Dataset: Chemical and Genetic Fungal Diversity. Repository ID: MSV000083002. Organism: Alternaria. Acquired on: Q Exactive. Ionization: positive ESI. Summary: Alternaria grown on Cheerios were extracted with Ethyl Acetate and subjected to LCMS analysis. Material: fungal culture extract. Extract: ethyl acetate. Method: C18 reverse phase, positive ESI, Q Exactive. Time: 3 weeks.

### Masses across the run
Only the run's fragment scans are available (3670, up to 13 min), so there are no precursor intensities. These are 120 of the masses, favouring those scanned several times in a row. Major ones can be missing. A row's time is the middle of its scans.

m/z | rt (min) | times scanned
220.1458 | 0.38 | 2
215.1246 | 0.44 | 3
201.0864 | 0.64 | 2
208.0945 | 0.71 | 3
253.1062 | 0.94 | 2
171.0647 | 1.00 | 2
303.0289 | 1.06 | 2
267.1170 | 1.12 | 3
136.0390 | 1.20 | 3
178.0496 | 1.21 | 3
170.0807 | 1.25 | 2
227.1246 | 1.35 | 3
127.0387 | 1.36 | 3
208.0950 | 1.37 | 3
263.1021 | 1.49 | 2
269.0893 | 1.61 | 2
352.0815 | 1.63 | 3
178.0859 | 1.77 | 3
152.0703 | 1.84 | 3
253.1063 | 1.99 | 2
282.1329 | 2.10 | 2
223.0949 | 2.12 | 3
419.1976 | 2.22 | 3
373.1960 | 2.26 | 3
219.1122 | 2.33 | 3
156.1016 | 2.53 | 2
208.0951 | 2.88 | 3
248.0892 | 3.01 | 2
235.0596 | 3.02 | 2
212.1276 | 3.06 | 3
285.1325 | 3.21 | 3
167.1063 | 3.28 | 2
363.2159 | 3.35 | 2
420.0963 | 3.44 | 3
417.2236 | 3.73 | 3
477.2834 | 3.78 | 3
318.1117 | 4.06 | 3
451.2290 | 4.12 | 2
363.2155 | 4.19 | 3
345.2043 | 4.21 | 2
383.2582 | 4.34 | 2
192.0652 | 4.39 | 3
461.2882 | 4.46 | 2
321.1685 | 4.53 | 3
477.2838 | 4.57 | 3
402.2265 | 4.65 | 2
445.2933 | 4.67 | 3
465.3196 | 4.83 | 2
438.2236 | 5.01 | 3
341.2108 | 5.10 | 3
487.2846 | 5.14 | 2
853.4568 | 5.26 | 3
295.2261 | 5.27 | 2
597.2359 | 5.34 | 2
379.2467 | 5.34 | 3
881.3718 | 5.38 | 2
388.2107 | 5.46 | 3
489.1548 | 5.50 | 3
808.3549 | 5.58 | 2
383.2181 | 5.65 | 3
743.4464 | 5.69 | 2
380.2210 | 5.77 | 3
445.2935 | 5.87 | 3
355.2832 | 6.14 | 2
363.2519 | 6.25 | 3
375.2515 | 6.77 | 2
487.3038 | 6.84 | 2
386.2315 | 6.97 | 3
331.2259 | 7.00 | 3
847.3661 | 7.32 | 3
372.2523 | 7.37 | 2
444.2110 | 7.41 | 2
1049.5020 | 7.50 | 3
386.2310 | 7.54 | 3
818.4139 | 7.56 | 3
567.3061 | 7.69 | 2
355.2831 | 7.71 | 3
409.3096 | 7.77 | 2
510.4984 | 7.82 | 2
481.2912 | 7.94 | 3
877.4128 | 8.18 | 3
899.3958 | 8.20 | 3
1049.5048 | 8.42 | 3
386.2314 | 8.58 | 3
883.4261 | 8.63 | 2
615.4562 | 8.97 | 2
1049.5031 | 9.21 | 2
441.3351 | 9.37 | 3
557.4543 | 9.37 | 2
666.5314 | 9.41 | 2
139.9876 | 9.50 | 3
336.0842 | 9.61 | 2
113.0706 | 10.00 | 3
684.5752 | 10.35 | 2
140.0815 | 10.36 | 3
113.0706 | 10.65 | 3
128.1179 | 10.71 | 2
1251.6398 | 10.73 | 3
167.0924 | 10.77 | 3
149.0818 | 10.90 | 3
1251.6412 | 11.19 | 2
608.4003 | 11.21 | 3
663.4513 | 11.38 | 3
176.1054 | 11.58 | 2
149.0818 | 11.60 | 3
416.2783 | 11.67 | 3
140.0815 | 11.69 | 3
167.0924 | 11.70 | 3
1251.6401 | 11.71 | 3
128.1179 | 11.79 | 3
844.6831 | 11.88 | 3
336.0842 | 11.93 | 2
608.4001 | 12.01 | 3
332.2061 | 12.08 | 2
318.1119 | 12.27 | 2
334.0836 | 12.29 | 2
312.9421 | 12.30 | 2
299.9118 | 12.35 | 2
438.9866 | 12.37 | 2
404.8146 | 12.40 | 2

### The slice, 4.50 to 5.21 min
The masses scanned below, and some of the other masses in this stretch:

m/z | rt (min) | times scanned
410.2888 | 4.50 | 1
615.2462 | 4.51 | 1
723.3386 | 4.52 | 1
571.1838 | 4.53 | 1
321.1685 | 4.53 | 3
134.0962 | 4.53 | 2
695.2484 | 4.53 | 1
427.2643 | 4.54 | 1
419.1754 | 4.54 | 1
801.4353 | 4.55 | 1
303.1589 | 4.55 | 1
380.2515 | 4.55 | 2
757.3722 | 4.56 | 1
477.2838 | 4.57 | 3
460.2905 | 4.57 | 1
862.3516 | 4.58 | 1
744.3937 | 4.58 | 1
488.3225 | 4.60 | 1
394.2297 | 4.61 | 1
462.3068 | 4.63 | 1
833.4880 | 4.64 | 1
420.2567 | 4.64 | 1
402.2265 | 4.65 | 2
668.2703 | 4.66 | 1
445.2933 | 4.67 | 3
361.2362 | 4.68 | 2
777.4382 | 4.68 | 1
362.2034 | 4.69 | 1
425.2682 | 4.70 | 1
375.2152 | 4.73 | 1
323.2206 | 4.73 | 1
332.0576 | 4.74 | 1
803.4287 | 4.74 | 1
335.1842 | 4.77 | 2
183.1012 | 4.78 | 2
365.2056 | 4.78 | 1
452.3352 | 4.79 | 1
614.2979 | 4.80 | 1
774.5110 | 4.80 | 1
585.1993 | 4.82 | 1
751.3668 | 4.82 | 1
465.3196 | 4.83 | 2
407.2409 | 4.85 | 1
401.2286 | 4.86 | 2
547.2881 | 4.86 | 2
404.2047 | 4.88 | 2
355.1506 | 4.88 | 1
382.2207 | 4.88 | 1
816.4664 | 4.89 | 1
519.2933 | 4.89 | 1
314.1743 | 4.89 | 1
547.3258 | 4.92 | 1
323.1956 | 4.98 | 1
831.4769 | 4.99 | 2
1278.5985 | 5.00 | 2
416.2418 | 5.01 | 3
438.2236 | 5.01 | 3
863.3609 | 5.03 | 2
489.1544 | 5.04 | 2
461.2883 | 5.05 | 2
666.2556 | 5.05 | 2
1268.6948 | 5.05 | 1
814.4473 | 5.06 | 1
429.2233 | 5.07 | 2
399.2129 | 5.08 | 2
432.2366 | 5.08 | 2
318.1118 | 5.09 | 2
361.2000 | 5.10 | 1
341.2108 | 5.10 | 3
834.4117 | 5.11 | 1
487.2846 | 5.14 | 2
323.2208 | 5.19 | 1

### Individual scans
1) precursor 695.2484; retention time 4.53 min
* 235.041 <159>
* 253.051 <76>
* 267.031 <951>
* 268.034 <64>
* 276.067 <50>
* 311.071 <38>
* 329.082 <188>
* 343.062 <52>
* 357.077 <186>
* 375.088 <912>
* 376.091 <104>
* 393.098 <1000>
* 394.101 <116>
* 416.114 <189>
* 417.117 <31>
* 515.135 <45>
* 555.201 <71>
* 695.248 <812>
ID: Tentative formulas, best first: C41H35N4O7+, score 0.17.

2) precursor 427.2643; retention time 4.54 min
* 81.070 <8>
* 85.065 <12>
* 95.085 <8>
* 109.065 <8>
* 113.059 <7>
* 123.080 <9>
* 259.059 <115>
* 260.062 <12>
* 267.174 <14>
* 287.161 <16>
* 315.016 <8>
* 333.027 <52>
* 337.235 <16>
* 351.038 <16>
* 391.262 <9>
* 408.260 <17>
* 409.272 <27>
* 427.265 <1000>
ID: Low-mass fragments fit 123.080 C8H11O+, 113.059 C6H9O2+, 109.065 C7H9O+, 95.085 C7H11+, 85.065 C5H9O+, 81.070 C6H9+.

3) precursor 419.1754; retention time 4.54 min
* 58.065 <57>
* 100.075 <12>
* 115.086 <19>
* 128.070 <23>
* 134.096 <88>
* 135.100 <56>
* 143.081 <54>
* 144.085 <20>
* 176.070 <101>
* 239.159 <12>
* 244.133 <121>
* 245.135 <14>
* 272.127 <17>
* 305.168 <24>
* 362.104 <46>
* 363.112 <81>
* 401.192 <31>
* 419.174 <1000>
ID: Low-mass fragments fit 143.081 C6H11N2O2+, 134.096 C9H12N+, 128.070 C6H10NO2+, 115.086 C5H11N2O+, 100.075 C5H10NO+, 58.065 C3H8N+.

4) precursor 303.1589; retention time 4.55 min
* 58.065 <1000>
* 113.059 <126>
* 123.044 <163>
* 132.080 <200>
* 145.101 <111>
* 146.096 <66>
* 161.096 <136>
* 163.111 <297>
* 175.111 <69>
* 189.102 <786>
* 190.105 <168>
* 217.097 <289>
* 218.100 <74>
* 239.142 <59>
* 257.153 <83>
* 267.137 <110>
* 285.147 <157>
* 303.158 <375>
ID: The ion is C18H23O4+. This scan alone may not settle the call. Some main peaks are unassigned, so the spectrum may be mixed.

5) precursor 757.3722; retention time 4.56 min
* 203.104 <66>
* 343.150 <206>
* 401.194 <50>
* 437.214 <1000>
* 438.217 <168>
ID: Not annotated.

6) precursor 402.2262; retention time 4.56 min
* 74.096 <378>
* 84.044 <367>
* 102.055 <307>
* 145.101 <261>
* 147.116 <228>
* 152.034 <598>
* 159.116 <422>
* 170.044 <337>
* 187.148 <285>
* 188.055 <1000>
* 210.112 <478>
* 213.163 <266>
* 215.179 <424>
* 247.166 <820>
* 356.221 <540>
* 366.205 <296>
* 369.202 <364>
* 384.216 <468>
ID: Neutral losses: H2O to 384.216, 2 H2O to 366.205, CH2O2 to 356.221. Low-mass fragments fit 170.044 C7H8NO4+, 159.116 C12H15+, 147.116 C11H15+, 145.101 C11H13+, 102.055 C4H8NO2+, 84.044 C4H6NO+, 74.096 C4H12N+. Commonly read as 84.044 (glutamate or glutamine fragment), though other structures fit.

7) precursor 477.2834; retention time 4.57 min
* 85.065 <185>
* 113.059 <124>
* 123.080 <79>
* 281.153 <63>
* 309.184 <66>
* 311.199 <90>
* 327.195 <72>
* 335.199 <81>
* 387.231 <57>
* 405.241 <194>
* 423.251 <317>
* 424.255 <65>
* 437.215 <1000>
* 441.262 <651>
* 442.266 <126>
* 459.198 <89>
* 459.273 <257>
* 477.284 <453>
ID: The ion is C27H41O7+. Estimated probability 0.99.
Peak assignments: 477.284 = C27H41O7+ precursor; 459.273 = C27H39O6+ loss of H2O; 441.262 = C27H37O5+ loss of 2 H2O; 423.251 = C27H35O4+ loss of 3 H2O; 405.241 = C27H33O3+; 387.231 = C27H31O2+; 327.195 = C21H27O3+ loss of C6H14O4; 311.199 = C21H27O2+ loss of C6H14O5; 123.080 = C8H11O+; 113.059 = C6H9O2+; 85.065 = C5H9O+

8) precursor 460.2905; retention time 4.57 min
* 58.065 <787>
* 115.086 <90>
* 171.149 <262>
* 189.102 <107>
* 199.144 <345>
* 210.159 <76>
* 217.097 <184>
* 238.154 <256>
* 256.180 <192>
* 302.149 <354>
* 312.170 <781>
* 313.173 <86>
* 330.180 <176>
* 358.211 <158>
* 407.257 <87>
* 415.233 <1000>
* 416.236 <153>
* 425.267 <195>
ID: Neutral losses: C2H7N to 415.233. Low-mass fragments fit 171.149 C9H19N2O+, 115.086 C5H11N2O+, 58.065 C3H8N+. Tentative formulas, best first: C24H38N5O4+, score 0.26.

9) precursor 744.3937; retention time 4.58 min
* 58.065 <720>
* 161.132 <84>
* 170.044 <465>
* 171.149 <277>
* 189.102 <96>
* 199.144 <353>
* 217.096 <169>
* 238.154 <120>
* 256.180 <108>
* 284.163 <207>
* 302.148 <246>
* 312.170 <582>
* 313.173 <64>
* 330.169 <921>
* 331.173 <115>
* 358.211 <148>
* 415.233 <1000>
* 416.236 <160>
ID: Low-mass fragments fit 171.149 C9H19N2O+, 170.044 C7H8NO4+, 161.132 C12H17+, 58.065 C3H8N+.

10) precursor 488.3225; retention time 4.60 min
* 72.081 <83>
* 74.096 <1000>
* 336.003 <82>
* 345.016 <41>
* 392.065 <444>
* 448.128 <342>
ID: Low-mass fragments fit 74.096 C4H12N+, 72.081 C4H10N+.

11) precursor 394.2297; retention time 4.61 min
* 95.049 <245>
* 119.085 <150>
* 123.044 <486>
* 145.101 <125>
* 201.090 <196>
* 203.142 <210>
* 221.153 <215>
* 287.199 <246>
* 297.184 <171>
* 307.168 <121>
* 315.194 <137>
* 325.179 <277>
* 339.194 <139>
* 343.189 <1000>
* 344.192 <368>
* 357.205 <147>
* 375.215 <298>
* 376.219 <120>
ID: Low-mass fragments fit 145.101 C11H13+, 123.044 C7H7O2+, 119.085 C9H11+, 95.049 C6H7O+.

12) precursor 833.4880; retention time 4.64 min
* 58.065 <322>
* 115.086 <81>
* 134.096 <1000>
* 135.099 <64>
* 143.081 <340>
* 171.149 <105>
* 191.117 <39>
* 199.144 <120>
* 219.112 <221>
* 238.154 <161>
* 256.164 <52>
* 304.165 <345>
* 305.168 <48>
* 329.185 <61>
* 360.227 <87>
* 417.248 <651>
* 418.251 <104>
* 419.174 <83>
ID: Tentative composition C44H65N8O8+. Estimated probability 0.54.
Peak assignments: 419.174 = C28H23N2O2+; 360.227 = C20H30N3O3+; 329.185 = C19H25N2O3+; 304.165 = C16H22N3O3+; 256.164 = C12H22N3O3+; 238.154 = C12H20N3O2+; 219.112 = C12H15N2O2+; 199.144 = C10H19N2O2+; 171.149 = C9H19N2O+; 143.081 = C6H11N2O2+; 134.096 = C9H12N+; 115.086 = C5H11N2O+; 58.065 = C3H8N+

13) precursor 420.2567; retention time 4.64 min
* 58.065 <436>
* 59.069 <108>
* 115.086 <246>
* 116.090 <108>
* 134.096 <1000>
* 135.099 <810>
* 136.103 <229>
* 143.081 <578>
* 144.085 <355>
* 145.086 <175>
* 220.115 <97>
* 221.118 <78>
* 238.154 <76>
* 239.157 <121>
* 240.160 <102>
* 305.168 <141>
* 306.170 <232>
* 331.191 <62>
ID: Low-mass fragments fit 143.081 C6H11N2O2+, 134.096 C9H12N+, 115.086 C5H11N2O+, 58.065 C3H8N+.

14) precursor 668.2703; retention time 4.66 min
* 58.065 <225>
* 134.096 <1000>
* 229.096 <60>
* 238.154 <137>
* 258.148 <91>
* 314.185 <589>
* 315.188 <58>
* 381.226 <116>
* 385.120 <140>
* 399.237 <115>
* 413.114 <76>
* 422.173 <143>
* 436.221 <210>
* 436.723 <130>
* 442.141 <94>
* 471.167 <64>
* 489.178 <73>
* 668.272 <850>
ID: Low-mass fragments fit 134.096 C9H12N+, 58.065 C3H8N+.

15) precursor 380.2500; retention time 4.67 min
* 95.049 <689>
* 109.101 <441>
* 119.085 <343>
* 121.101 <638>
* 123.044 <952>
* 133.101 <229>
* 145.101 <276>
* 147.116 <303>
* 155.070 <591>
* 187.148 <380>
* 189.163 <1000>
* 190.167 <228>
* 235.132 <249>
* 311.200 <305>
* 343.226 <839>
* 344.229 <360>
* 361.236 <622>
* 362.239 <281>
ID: Ion C22H35O5+, likely [M+H]+ of C22H34O5; structure open. The selected precursor is its M+1 isotope peak. Estimated probability 0.92.

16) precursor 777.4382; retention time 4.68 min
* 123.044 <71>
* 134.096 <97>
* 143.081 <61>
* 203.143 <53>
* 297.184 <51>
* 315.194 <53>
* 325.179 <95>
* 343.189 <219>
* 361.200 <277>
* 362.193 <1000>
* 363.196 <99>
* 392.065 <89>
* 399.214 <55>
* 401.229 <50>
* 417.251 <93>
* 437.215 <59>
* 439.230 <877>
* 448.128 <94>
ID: Low-mass fragments fit 143.081 C6H11N2O2+, 134.096 C9H12N+, 123.044 C7H7O2+.

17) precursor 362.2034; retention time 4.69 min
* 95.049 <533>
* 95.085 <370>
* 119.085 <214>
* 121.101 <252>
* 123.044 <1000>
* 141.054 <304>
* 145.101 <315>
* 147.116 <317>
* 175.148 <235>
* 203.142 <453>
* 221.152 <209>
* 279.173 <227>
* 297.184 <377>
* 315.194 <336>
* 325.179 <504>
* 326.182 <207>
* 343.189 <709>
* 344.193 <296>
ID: Tentative composition C21H29O5+. The selected precursor is its M+1 isotope peak. Estimated probability 0.86.

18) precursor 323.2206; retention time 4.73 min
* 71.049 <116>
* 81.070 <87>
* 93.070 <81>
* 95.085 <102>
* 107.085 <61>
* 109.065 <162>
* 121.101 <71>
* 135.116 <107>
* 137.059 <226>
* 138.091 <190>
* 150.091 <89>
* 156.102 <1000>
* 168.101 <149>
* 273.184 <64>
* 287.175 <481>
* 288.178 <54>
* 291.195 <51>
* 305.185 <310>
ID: Tentative composition C19H31O4+. Some main peaks are unassigned, so the spectrum may be mixed.

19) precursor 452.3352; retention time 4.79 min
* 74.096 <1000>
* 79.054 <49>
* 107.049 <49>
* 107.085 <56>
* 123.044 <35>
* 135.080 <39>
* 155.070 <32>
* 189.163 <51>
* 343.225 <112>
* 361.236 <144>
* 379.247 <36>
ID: Tentative composition C26H46NO5+. The call may need more than this one scan. Estimated probability 0.54.
Peak assignments: 189.163 = C14H21+; 107.085 = C8H11+; 107.049 = C7H7O+; 79.054 = C6H7+

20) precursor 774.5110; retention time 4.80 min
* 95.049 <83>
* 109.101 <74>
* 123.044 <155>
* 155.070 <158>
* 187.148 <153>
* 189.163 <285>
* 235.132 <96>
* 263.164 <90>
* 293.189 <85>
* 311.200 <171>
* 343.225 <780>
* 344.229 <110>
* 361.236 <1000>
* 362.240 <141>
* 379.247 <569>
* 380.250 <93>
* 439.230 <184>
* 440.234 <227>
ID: Low-mass fragments fit 155.070 C8H11O3+, 123.044 C7H7O2+, 109.101 C8H13+, 95.049 C6H7O+.

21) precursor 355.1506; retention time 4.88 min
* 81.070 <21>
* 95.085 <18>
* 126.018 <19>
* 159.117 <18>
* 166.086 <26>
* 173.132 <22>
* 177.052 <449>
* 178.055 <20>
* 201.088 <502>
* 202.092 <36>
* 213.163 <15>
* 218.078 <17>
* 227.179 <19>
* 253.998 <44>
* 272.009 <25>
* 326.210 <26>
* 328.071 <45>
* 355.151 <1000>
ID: Ion C19H24NaO5+, likely [M+Na]+ of C19H24O5; structure open. Estimated probability 0.87.
Peak assignments: 355.151 = C19H24NaO5+ precursor; 201.088 = C11H14NaO2+ loss of C8H10O3; 177.052 = C8H10NaO3+ loss of C11H14O2; 173.132 = C13H17+ loss of C6H7NaO5; 81.070 = C6H9+

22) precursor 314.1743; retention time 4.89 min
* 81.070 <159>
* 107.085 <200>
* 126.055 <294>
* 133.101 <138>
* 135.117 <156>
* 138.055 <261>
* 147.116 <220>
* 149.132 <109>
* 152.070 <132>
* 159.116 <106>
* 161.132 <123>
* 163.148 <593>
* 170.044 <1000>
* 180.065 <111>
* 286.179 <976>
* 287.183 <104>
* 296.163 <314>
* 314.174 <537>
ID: The ion is C19H24NO3+. Estimated probability 0.95.
Peak assignments: 314.174 = C19H24NO3+ precursor; 296.163 = C19H22NO2+ loss of H2O; 286.179 = C18H24NO2+ loss of CO; 180.065 = C9H10NO3+ loss of C10H14; 163.148 = C12H19+ loss of C7H5NO3; 161.132 = C12H17+ loss of C7H7NO3; 159.116 = C12H15+ loss of C7H9NO3; 152.070 = C8H10NO2+ loss of C11H14O; 149.132 = C11H17+ loss of C8H7NO3; 147.116 = C11H15+ loss of C8H9NO3; 138.055 = C7H8NO2+ loss of C12H16O; 135.117 = C10H15+ loss of C9H9NO3; 133.101 = C10H13+ loss of C9H11NO3; 126.055 = C6H8NO2+ loss of C13H16O; 107.085 = C8H11+; 81.070 = C6H9+

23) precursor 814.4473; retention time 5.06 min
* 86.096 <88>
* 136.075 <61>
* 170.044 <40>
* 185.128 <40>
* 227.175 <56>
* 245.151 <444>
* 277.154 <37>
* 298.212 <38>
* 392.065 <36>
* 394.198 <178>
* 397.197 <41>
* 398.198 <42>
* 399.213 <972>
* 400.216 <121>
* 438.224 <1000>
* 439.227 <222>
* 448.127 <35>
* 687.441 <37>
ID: Low-mass fragments fit 136.075 C8H10NO+, 86.096 C5H12N+.

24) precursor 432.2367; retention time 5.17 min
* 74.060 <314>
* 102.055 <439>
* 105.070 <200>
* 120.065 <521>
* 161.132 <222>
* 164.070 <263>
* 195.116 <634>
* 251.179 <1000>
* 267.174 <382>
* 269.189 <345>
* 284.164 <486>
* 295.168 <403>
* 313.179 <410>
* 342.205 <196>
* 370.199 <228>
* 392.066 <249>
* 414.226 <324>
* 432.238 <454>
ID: The ion is C24H34NO6+. Estimated probability 0.98.
Peak assignments: 432.238 = C24H34NO6+ precursor; 414.226 = C24H32NO5+ loss of H2O; 370.199 = C22H28NO4+ loss of C2H6O2; 342.205 = C21H28NO3+ loss of C3H6O3; 313.179 = C20H25O3+ loss of C4H9NO3; 295.168 = C20H23O2+ loss of C4H11NO4; 284.164 = C18H22NO2+ loss of C6H12O4; 269.189 = C19H25O+ loss of C5H9NO5; 267.174 = C19H23O+ loss of C5H11NO5; 251.179 = C19H23+ loss of C5H11NO6; 195.116 = C15H15+; 164.070 = C9H10NO2+; 161.132 = C12H17+; 120.065 = C4H10NO3+; 105.070 = C8H9+; 102.055 = C4H8NO2+; 74.060 = C3H8NO+

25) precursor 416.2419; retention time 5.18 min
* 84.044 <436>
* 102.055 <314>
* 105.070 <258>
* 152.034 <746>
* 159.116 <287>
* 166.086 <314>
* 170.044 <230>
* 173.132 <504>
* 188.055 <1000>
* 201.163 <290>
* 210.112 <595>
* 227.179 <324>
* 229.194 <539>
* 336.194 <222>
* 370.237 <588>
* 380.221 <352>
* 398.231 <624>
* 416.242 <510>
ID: Ion C24H34NO5+, likely [M+H]+ of C24H33NO5; structure open. Estimated probability 0.99.
Peak assignments: 416.242 = C24H34NO5+ precursor; 398.231 = C24H32NO4+ loss of H2O; 380.221 = C24H30NO3+ loss of 2 H2O; 370.237 = C23H32NO3+ loss of CH2O2; 336.194 = C22H26NO2+; 229.194 = C17H25+ loss of C7H9NO5; 227.179 = C17H23+ loss of C7H11NO5; 210.112 = C11H16NO3+; 201.163 = C15H21+; 188.055 = C7H10NO5+; 173.132 = C13H17+; 170.044 = C7H8NO4+; 166.086 = C9H12NO2+; 159.116 = C12H15+; 152.034 = C7H6NO3+; 105.070 = C8H9+; 102.055 = C4H8NO2+; 84.044 = C4H6NO+

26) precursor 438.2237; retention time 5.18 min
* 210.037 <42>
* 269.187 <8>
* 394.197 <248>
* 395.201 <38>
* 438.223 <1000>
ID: Ion C24H33NNaO5+, likely [M+Na]+ of C24H33NO5; structure open. Estimated probability 0.96.
Peak assignments: 438.223 = C24H33NNaO5+ precursor; 394.197 = C22H29NNaO4+ loss of C2H4O; 210.037 = C7H9NNaO5+

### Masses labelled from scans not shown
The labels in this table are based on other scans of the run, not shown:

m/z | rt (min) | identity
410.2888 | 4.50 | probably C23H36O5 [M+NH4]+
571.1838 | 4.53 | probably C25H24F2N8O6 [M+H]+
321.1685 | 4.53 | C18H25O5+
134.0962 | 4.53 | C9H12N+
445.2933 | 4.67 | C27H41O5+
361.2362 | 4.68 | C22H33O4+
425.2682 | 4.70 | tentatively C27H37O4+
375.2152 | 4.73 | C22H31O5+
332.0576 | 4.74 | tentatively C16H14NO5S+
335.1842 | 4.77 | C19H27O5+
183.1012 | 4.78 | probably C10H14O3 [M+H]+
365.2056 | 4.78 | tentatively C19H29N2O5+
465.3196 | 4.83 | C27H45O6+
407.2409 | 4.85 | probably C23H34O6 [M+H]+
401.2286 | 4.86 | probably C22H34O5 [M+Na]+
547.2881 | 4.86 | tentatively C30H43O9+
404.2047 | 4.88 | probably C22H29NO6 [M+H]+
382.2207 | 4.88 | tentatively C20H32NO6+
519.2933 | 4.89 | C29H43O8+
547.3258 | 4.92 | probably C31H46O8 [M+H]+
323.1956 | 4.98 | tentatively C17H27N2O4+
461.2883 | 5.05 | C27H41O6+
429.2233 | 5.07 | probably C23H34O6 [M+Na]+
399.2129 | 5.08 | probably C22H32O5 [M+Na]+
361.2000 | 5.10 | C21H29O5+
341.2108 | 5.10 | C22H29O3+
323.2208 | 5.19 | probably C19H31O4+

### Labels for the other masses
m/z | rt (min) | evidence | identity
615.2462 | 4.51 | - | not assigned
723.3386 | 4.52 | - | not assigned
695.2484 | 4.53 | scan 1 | not assigned
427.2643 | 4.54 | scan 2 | not assigned
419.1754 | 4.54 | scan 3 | not assigned
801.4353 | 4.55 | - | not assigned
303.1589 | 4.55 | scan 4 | probably C18H23O4+ (the spectrum may be mixed)
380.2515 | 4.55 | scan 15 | perhaps an isotope peak of C22H35O5+
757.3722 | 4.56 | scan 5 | not assigned
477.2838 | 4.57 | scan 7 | C27H41O7+
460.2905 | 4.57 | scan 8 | not assigned
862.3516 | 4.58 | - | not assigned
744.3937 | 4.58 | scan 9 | not assigned
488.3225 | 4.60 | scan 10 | not assigned
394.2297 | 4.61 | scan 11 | not assigned
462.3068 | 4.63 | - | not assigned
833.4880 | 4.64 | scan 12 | tentatively C44H65N8O8+
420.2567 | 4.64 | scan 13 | not assigned
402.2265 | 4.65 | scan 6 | not assigned
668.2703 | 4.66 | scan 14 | not assigned
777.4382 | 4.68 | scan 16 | not assigned
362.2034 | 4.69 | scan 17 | perhaps an isotope peak of C21H29O5+
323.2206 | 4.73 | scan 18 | tentatively C19H31O4+ (the spectrum may be mixed)
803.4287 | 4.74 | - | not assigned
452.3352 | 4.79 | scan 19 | tentatively C26H46NO5+
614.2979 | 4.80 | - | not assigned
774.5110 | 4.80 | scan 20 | not assigned
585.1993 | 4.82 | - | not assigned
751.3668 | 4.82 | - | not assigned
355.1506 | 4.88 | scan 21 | probably C19H24O5 [M+Na]+
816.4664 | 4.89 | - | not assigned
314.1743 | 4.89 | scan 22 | C19H24NO3+
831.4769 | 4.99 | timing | probably [2M+H]+ of the molecule that gives 438.2236 (C24H33NO5)
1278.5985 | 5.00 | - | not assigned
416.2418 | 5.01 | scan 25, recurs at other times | probably C24H33NO5 [M+H]+ (perhaps background, or a peak's tail)
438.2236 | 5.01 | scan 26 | probably C24H33NO5 [M+Na]+
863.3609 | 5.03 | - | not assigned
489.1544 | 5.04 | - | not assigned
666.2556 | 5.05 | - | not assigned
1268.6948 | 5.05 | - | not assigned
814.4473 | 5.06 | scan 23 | not assigned
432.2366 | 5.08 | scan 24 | C24H34NO6+
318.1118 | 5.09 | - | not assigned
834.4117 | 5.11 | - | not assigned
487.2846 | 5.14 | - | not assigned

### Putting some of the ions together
- At 5.01 min, 2 masses probably come from one molecule, C24H33NO5: 438.2236 [M+Na]+ and 831.4769 [2M+H]+.